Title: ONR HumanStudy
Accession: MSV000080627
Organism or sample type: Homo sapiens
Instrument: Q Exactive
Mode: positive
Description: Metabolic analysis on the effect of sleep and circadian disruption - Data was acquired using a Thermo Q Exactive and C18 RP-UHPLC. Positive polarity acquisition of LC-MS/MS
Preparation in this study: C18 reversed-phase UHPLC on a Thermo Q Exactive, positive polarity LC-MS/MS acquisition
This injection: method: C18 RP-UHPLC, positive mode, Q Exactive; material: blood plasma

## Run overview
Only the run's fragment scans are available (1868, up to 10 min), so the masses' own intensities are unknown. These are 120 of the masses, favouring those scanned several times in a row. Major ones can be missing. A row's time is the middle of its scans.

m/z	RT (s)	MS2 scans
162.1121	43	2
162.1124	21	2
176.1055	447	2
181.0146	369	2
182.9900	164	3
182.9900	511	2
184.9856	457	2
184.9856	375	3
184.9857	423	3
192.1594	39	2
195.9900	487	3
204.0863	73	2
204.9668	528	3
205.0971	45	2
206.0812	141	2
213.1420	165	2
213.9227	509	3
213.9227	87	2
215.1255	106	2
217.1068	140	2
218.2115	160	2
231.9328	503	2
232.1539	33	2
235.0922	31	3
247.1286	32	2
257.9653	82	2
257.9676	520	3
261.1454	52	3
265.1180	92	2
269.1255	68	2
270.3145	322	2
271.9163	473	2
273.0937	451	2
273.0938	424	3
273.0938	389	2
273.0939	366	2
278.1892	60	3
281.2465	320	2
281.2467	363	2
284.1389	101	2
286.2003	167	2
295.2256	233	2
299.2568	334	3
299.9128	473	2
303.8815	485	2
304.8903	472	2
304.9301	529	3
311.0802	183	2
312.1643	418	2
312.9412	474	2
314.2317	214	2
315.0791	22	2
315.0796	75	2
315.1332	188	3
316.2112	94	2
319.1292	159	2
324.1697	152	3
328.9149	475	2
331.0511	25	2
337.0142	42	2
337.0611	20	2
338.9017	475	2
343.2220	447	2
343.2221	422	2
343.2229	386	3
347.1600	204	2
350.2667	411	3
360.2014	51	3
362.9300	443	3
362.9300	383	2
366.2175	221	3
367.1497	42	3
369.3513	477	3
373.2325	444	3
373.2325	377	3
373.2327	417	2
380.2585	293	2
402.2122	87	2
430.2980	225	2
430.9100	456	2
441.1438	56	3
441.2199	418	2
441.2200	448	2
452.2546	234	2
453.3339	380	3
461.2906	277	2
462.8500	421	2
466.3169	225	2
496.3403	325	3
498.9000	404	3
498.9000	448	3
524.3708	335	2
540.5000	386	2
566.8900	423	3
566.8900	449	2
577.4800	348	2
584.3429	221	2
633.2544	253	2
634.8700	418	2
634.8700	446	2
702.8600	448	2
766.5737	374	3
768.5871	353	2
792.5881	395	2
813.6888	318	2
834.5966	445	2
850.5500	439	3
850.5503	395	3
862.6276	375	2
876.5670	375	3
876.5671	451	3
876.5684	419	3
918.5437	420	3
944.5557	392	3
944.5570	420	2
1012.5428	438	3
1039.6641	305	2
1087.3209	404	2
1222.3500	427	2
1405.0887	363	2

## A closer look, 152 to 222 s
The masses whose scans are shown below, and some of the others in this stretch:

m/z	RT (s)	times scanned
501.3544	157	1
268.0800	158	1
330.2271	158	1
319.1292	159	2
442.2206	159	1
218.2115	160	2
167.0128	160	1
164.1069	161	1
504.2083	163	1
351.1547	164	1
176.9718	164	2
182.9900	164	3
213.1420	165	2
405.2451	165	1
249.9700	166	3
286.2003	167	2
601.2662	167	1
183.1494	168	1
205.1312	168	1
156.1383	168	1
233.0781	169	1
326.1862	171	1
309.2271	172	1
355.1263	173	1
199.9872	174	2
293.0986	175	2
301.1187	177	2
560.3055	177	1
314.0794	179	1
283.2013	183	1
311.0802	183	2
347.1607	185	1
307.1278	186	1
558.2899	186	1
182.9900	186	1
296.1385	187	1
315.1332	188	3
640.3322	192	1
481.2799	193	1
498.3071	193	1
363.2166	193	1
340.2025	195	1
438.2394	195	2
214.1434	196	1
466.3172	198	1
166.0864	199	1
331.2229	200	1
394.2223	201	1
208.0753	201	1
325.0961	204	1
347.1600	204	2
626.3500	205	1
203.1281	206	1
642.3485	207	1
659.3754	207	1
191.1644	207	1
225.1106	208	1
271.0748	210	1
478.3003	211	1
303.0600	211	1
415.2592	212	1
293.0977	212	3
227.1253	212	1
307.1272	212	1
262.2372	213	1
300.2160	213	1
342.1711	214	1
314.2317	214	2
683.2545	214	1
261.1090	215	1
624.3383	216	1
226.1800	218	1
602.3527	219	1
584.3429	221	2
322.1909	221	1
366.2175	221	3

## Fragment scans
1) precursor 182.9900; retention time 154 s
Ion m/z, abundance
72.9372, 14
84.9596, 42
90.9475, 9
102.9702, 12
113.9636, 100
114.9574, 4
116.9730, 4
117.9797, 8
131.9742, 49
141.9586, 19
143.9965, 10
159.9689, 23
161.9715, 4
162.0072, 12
Reads as inorganic or metal-containing ion. Estimated probability 0.80.

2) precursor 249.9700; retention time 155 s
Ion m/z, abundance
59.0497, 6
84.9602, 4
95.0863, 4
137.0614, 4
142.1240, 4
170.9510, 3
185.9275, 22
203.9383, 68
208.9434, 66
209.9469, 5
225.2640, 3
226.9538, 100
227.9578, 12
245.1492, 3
Reads as inorganic or metal-containing ion. Estimated probability 0.80.

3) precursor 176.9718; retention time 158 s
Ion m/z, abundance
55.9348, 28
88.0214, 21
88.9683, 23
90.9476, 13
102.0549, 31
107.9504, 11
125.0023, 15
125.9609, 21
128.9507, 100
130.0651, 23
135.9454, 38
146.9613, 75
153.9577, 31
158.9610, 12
Reads as inorganic or metal-containing ion. Estimated probability 0.80.

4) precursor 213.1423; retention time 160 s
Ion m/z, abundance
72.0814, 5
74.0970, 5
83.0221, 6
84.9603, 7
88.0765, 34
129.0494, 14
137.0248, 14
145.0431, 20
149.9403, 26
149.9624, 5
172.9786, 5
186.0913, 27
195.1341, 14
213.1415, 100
By mass alone: 74.0970 C4H12N+, 72.0814 C4H10N+.

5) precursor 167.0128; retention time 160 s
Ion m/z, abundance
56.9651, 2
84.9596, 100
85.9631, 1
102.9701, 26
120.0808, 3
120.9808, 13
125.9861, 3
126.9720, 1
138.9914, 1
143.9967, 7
Reads as inorganic or metal-containing ion. Estimated probability 0.80.

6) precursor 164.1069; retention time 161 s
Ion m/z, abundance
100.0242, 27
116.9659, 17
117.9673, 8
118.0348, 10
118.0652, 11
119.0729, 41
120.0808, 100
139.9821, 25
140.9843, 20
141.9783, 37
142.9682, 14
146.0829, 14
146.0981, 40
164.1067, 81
C10H14NO+; most likely C10H13NO as [M+H]+. No structure assigned.

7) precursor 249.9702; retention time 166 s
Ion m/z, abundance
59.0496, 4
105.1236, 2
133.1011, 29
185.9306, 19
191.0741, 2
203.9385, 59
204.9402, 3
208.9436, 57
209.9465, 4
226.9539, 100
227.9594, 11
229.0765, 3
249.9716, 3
Reads as inorganic or metal-containing ion. Estimated probability 0.80.

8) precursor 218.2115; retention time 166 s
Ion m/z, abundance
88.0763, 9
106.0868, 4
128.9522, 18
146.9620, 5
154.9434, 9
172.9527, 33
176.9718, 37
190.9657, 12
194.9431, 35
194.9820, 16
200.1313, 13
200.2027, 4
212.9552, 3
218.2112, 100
Ion formula C12H28NO2+; adduct and structure open. A better scan would help confirm this. Much of the strong signal is not assigned to this ion.

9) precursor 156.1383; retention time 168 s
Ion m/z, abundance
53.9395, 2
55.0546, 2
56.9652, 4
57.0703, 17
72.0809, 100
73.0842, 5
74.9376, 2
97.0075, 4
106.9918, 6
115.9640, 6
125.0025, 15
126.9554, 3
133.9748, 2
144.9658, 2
C9H18NO+; most likely C9H17NO as [M+H]+. No structure assigned. Estimated probability 0.79.
Annotated peaks:
m/z 57.0703 C4H9+ (C5H9NO lost)
m/z 72.0809 C4H10N+ (C5H8O lost)

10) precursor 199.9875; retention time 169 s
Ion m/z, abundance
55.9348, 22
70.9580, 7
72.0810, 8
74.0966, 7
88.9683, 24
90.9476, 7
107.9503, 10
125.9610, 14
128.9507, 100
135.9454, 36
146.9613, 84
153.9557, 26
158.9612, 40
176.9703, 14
Reads as inorganic or metal-containing ion. Estimated probability 0.80.

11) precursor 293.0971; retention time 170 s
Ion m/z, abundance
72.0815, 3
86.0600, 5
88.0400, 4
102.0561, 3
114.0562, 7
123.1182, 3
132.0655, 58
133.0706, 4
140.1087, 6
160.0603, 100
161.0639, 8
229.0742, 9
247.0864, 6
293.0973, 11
Putatively EDTA (C10H16N2O8, [M+H]+): O=C(O)CN(CCN(CC(=O)O)CC(=O)O)CC(=O)O No standard was run, so an isomer is possible. Belongs to Organic acids and derivatives / Carboxylic acids and derivatives.
Annotated peaks:
m/z 86.0600 C4H8NO+
m/z 88.0400 C3H6NO2+
m/z 132.0655 C5H10NO3+
m/z 160.0603 C6H10NO4+ from *CCN(CC(=O)O)CC(=O)O
m/z 293.0973 C10H17N2O8+ (precursor)

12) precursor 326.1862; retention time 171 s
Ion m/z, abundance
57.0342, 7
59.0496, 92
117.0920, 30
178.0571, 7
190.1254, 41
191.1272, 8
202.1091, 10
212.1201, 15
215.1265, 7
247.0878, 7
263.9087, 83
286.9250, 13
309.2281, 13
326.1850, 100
By mass alone: 59.0496 C3H7O+, 57.0342 C3H5O+.

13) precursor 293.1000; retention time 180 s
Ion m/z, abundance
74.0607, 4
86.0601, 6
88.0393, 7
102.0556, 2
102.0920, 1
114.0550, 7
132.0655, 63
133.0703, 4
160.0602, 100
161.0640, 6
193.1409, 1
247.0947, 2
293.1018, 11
Best structure, with high confidence: EDTA, O=C(O)CN(CCN(CC(=O)O)CC(=O)O)CC(=O)O (C10H16N2O8, [M+H]+). Estimated probability 0.93. Likely class: Carboxylic acids and derivatives.
Chance of each structure for C10H16N2O8 [M+H]+:
EDTA, O=C(O)CN(CCN(CC(=O)O)CC(=O)O)CC(=O)O, p=0.93
none of these, p=0.07
Annotated peaks:
m/z 74.0607 C3H8NO+
m/z 86.0601 C4H8NO+
m/z 88.0393 C3H6NO2+
m/z 114.0550 C5H8NO2+
m/z 132.0655 C5H10NO3+
m/z 160.0602 C6H10NO4+ from *CCN(CC(=O)O)CC(=O)O

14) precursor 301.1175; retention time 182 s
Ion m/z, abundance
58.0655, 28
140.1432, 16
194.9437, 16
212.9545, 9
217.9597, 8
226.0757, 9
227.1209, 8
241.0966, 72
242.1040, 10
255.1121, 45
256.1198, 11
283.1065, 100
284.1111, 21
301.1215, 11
C16H17N2O4+; most likely C16H16N2O4 as [M+H]+. No structure assigned. Estimated probability 0.95.
Annotated peaks:
m/z 58.0655 C3H8N+
m/z 241.0966 C14H13N2O2+ (C2H4O2 lost)
m/z 242.1040 C14H14N2O2+•
m/z 255.1121 C15H15N2O2+ (CH2O2 lost)
m/z 256.1198 C15H16N2O2+•
m/z 283.1065 C16H15N2O3+ (H2O lost)
m/z 301.1215 C16H17N2O4+ (precursor)

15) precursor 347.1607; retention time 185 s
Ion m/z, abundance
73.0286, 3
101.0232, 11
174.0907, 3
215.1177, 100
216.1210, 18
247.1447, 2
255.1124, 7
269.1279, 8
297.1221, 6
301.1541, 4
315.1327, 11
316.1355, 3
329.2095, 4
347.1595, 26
C18H23N2O5+; most likely C18H22N2O5 as [M+H]+. No structure assigned. Estimated probability 0.90.
Annotated peaks:
m/z 101.0232 C4H5O3+
m/z 215.1177 C13H15N2O+
m/z 255.1124 C15H15N2O2+ (C3H8O3 lost)
m/z 269.1279 C16H17N2O2+ (C2H6O3 lost)
m/z 297.1221 C17H17N2O3+
m/z 301.1541 C17H21N2O3+ (CH2O2 lost)
m/z 315.1327 C17H19N2O4+ (CH4O lost)
m/z 347.1595 C18H23N2O5+ (precursor)

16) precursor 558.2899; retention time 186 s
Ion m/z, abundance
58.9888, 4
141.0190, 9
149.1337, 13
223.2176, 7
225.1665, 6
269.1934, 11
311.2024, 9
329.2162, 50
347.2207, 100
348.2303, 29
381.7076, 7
Best ion formula, uncertain: C27H44NO11+. Estimated probability 0.86. Likely class: Steroids and steroid derivatives.
Annotated peaks:
m/z 141.0190 C6H5O4+
m/z 347.2207 C21H31O4+
m/z 348.2303 C24H30NO+

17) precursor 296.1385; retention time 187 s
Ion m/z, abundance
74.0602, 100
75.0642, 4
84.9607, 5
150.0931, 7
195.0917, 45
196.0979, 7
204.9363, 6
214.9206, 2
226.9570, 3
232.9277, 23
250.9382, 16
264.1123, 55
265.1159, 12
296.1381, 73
Losses from the precursor: CH4O to 264.1123. By mass alone: 74.0602 C3H8NO+. Candidate ion formulas, none certain: C17H18N3O2+, score 0.17.

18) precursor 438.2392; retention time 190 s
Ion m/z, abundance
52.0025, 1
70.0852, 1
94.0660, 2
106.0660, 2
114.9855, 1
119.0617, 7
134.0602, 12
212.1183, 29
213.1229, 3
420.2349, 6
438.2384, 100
By mass alone: 106.0660 C7H8N+, 94.0660 C6H8N+.

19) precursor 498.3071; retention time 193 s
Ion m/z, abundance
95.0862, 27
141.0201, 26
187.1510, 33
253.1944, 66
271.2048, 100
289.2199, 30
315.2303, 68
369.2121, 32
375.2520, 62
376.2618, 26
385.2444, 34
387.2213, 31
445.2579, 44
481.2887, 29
Best ion formula, uncertain: C26H44NO8+. Estimated probability 0.81.
Annotated peaks:
m/z 95.0862 C7H11+
m/z 253.1944 C19H25+
m/z 271.2048 C19H27O+
m/z 315.2303 C21H31O2+
m/z 369.2121 C19H31NO6+•
m/z 375.2520 C23H35O4+
m/z 376.2618 C23H36O4+•
m/z 385.2444 C20H35NO6+•
m/z 445.2579 C26H37O6+ (2 H2O + NH3 lost)

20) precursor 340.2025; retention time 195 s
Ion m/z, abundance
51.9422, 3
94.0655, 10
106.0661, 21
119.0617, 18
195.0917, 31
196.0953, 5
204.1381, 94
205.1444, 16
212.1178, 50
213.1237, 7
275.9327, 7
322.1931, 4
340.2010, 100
Candidate ion formulas, none certain: C20H26N3O2+, score 0.53. The first would be C20H25N3O2 as [M+H]+. If C20H26N3O2+: assigned product ions: 212.1178 C13H14N3+, 204.1381 C13H18NO+, 195.0917 C13H11N2+, 106.0661 C7H8N+, 94.0655 C6H8N+.

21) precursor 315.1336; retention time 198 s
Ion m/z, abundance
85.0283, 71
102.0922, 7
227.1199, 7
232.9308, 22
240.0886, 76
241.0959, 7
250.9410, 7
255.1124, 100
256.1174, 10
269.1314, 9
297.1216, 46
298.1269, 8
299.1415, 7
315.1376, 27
Ion formula C17H19N2O4+; adduct and structure open. Estimated probability 0.96.
Chance of each structure for C17H18N2O4 [M+H]+:
DMCM, CCc1c(C(=O)OC)ncc2[nH]c3cc(OC)c(OC)cc3c12, p=0.13
C=CC1=C(C)C(=Cc2[nH]c(C=O)c(CCC(=O)O)c2C)NC1=O, p=0.04
none of these, p=0.83
Annotated peaks:
m/z 85.0283 C4H5O2+
m/z 102.0922 C5H12NO+
m/z 240.0886 C14H12N2O2+•
m/z 241.0959 C14H13N2O2+ (C3H6O2 lost)
m/z 255.1124 C15H15N2O2+ (C2H4O2 lost)
m/z 297.1216 C17H17N2O3+ (H2O lost)

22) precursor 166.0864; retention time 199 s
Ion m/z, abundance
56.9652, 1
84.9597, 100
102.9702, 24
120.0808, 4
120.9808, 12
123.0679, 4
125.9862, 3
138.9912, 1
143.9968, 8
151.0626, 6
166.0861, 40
Ion formula C9H12NO2+; adduct and structure open. Much of the strong signal is not assigned to this ion.

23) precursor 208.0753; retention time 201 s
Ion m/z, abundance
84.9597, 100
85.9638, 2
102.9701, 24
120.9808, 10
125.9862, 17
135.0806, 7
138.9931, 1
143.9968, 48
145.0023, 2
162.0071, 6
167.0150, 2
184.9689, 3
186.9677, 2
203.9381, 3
Probably not a sample metabolite as such: calcium adduct ion, CaC8H17O2Na+. Estimated probability 0.73.

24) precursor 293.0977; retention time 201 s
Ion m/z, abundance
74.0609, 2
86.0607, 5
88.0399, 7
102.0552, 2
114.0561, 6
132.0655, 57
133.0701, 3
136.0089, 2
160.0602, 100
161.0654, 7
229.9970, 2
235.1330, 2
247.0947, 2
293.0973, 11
[M+H]+, C10H16N2O8, O=C(O)CN(CCN(CC(=O)O)CC(=O)O)CC(=O)O, EDTA [level 2]. (Carboxylic acids and derivatives).
Annotated peaks:
m/z 86.0607 C4H8NO+
m/z 88.0399 C3H6NO2+
m/z 102.0552 C4H8NO2+
m/z 132.0655 C5H10NO3+
m/z 160.0602 C6H10NO4+ from *CCN(CC(=O)O)CC(=O)O
m/z 293.0973 C10H17N2O8+ (precursor)

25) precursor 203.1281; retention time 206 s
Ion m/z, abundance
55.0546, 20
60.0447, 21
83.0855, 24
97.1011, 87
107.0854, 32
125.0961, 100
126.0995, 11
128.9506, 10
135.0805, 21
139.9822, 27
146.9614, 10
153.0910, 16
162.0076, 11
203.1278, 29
[M+H]+ of C10H18O4; best candidate, uncertain: COC(=O)CCCCCCCC(=O)O. Estimated probability 0.62.
Chance of each structure for C10H18O4 [M+H]+:
COC(=O)CCCCCCCC(=O)O, p=0.62
Sebacic acid, O=C(O)CCCCCCCCC(=O)O, p=0.09
none of these, p=0.29
Annotated peaks:
m/z 55.0546 C4H7+
m/z 83.0855 C6H11+
m/z 97.1011 C7H13+
m/z 107.0854 C8H11+
m/z 125.0961 C8H13O+ (C2H6O3 lost)
m/z 135.0805 C9H11O+
m/z 153.0910 C9H13O2+
m/z 203.1278 C10H19O4+ (precursor)

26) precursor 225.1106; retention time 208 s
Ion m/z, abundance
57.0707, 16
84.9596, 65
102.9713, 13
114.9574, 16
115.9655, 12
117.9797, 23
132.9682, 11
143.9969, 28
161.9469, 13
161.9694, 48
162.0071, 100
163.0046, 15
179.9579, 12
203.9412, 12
Appears at about the same time as scan 25, and together they fit one molecule, C10H18O4, as [M+H]+ there and [M+Na]+ here. So this ion is probably C10H18NaO4+.

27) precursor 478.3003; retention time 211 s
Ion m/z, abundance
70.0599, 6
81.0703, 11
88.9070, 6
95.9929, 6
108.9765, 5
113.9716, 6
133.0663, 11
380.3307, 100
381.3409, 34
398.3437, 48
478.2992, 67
Best ion formula, uncertain: C27H44NO4S+. Estimated probability 0.63. Likely class: Steroids and steroid derivatives.
Annotated peaks:
m/z 81.0703 C6H9+
m/z 380.3307 C27H42N+ (H2O4S lost)
m/z 381.3409 C27H43N+•
m/z 398.3437 C27H44NO+ (SO3 lost)
m/z 478.2992 C27H44NO4S+ (precursor)

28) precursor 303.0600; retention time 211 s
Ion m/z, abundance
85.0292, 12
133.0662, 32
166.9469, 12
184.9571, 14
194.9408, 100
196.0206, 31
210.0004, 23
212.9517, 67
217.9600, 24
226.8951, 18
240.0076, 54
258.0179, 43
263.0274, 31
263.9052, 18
Reads as inorganic or metal-containing ion. Estimated probability 0.80.

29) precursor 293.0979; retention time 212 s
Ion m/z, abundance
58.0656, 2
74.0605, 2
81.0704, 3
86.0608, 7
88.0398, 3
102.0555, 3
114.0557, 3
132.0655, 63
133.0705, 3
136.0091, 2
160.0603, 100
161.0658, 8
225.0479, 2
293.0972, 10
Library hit: EDTA; C10H16N2O8; [M+H]+; C(=O)(O)CN(CCN(CC(=O)O)CC(=O)O)CC(=O)O. Isomers are not excluded. (Organic acids and derivatives / Carboxylic acids and derivatives).
Annotated peaks:
m/z 74.0605 C3H8NO+
m/z 86.0608 C4H8NO+
m/z 88.0398 C3H6NO2+
m/z 102.0555 C4H8NO2+
m/z 114.0557 C5H8NO2+
m/z 132.0655 C5H10NO3+
m/z 160.0603 C6H10NO4+ from *CCN(CC(=O)O)CC(=O)O
m/z 293.0972 C10H17N2O8+ (precursor)

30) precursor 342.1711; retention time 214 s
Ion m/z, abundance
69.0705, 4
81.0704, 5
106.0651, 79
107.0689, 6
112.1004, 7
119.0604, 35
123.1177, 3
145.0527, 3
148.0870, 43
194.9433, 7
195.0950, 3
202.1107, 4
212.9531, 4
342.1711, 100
By mass alone: 119.0604 C7H7N2+, 106.0651 C7H8N+, 81.0704 C6H9+, 69.0705 C5H9+.

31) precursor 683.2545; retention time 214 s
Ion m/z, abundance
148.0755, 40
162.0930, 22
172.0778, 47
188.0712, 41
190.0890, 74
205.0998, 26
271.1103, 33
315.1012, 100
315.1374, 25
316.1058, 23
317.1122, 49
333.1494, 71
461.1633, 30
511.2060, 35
No confident match or formula.

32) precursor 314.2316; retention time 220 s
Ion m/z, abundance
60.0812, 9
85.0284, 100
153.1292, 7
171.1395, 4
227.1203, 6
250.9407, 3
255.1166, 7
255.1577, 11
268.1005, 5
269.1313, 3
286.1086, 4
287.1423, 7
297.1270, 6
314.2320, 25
Level 3: CAR 10:1 | C17H31NO4 | [M+H]+. Double-bond position and branching are not determined.
Annotated peaks:
m/z 60.0812 C3H10N+
m/z 85.0284 C4H5O2+
m/z 255.1577 C14H23O4+ (C3H9N lost)
m/z 314.2320 C17H32NO4+ (precursor)

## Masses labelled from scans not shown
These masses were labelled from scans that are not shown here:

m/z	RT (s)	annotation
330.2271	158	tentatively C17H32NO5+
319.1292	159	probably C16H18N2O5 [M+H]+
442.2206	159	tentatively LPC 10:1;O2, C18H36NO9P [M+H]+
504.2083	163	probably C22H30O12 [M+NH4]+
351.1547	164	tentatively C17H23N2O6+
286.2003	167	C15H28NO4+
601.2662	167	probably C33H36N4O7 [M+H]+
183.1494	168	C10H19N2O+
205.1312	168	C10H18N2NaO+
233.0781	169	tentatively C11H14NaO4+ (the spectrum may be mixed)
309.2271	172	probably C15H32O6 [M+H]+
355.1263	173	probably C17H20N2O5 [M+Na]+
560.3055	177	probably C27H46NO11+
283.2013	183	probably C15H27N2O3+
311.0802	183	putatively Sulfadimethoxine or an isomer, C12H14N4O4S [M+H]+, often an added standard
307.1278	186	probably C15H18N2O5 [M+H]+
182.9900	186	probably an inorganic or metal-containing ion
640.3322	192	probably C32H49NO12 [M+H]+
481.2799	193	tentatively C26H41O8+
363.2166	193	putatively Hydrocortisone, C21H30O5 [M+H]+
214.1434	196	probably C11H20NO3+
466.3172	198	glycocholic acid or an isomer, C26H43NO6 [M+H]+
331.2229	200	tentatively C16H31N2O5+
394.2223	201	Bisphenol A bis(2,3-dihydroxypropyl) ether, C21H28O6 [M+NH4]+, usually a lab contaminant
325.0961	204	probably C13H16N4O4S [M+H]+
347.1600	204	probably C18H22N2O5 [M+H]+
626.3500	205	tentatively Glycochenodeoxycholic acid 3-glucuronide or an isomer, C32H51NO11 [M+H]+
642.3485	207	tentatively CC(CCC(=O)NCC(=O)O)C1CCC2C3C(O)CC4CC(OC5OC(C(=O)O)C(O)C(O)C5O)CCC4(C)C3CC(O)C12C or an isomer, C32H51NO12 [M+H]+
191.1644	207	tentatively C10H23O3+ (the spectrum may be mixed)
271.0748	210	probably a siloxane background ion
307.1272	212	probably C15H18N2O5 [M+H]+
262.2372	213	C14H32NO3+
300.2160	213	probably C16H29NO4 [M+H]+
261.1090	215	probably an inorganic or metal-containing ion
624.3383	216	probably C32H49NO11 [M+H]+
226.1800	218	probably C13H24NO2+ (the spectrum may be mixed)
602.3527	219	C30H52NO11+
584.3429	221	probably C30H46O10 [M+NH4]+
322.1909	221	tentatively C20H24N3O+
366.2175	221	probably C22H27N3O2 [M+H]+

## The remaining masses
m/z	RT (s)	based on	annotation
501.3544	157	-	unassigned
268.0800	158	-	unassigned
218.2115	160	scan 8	probably C12H28NO2+ (the spectrum may be mixed)
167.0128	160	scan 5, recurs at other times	probably an inorganic or metal-containing ion (perhaps background, or a peak's tail)
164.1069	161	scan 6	probably C10H13NO [M+H]+
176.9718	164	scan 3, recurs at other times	probably an inorganic or metal-containing ion (perhaps background, or a peak's tail)
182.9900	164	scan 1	probably an inorganic or metal-containing ion
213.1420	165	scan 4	unassigned
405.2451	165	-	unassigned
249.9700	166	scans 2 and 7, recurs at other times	probably an inorganic or metal-containing ion (perhaps background, or a peak's tail)
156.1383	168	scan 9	probably C9H17NO [M+H]+
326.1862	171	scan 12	unassigned
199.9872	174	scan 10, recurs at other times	probably an inorganic or metal-containing ion (perhaps background, or a peak's tail)
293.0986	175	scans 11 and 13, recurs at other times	putatively EDTA, C10H16N2O8 [M+H]+, usually a lab contaminant (perhaps background, or a peak's tail)
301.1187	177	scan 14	probably C16H16N2O4 [M+H]+
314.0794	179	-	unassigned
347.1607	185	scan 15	probably C18H22N2O5 [M+H]+
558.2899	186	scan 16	tentatively C27H44NO11+
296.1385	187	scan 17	unassigned
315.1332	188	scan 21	C17H19N2O4+
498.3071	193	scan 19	tentatively C26H44NO8+
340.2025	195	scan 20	unassigned
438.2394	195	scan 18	unassigned
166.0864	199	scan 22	probably C9H12NO2+ (the spectrum may be mixed)
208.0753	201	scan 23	probably a calcium adduct ion
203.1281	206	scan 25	tentatively COC(=O)CCCCCCCC(=O)O, C10H18O4 [M+H]+
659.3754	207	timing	probably [M+NH4]+ of the molecule that gives 642.3485 (C32H51NO12)
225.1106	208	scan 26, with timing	probably [M+Na]+ of the molecule that gives 203.1281 (tentatively COC(=O)CCCCCCCC(=O)O)
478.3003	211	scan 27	tentatively C27H44NO4S+
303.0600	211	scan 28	probably an inorganic or metal-containing ion
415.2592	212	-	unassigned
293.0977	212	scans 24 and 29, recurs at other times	putatively EDTA, C10H16N2O8 [M+H]+, usually a lab contaminant (perhaps background, or a peak's tail)
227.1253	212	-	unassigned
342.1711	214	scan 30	unassigned
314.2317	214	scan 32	CAR 10:1, C17H31NO4 [M+H]+
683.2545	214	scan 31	unassigned

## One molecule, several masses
- At 206 s, 2 masses probably come from one molecule, tentatively COC(=O)CCCCCCCC(=O)O (C10H18O4): 203.1281 [M+H]+ and 225.1106 [M+Na]+.
- At 207 s, 2 masses probably come from one molecule, tentatively CC(CCC(=O)NCC(=O)O)C1CCC2C3C(O)CC4CC(OC5OC(C(=O)O)C(O)C(O)C5O)CCC4(C)C3CC(O)C12C or an isomer (C32H51NO12): 642.3485 [M+H]+ and 659.3754 [M+NH4]+.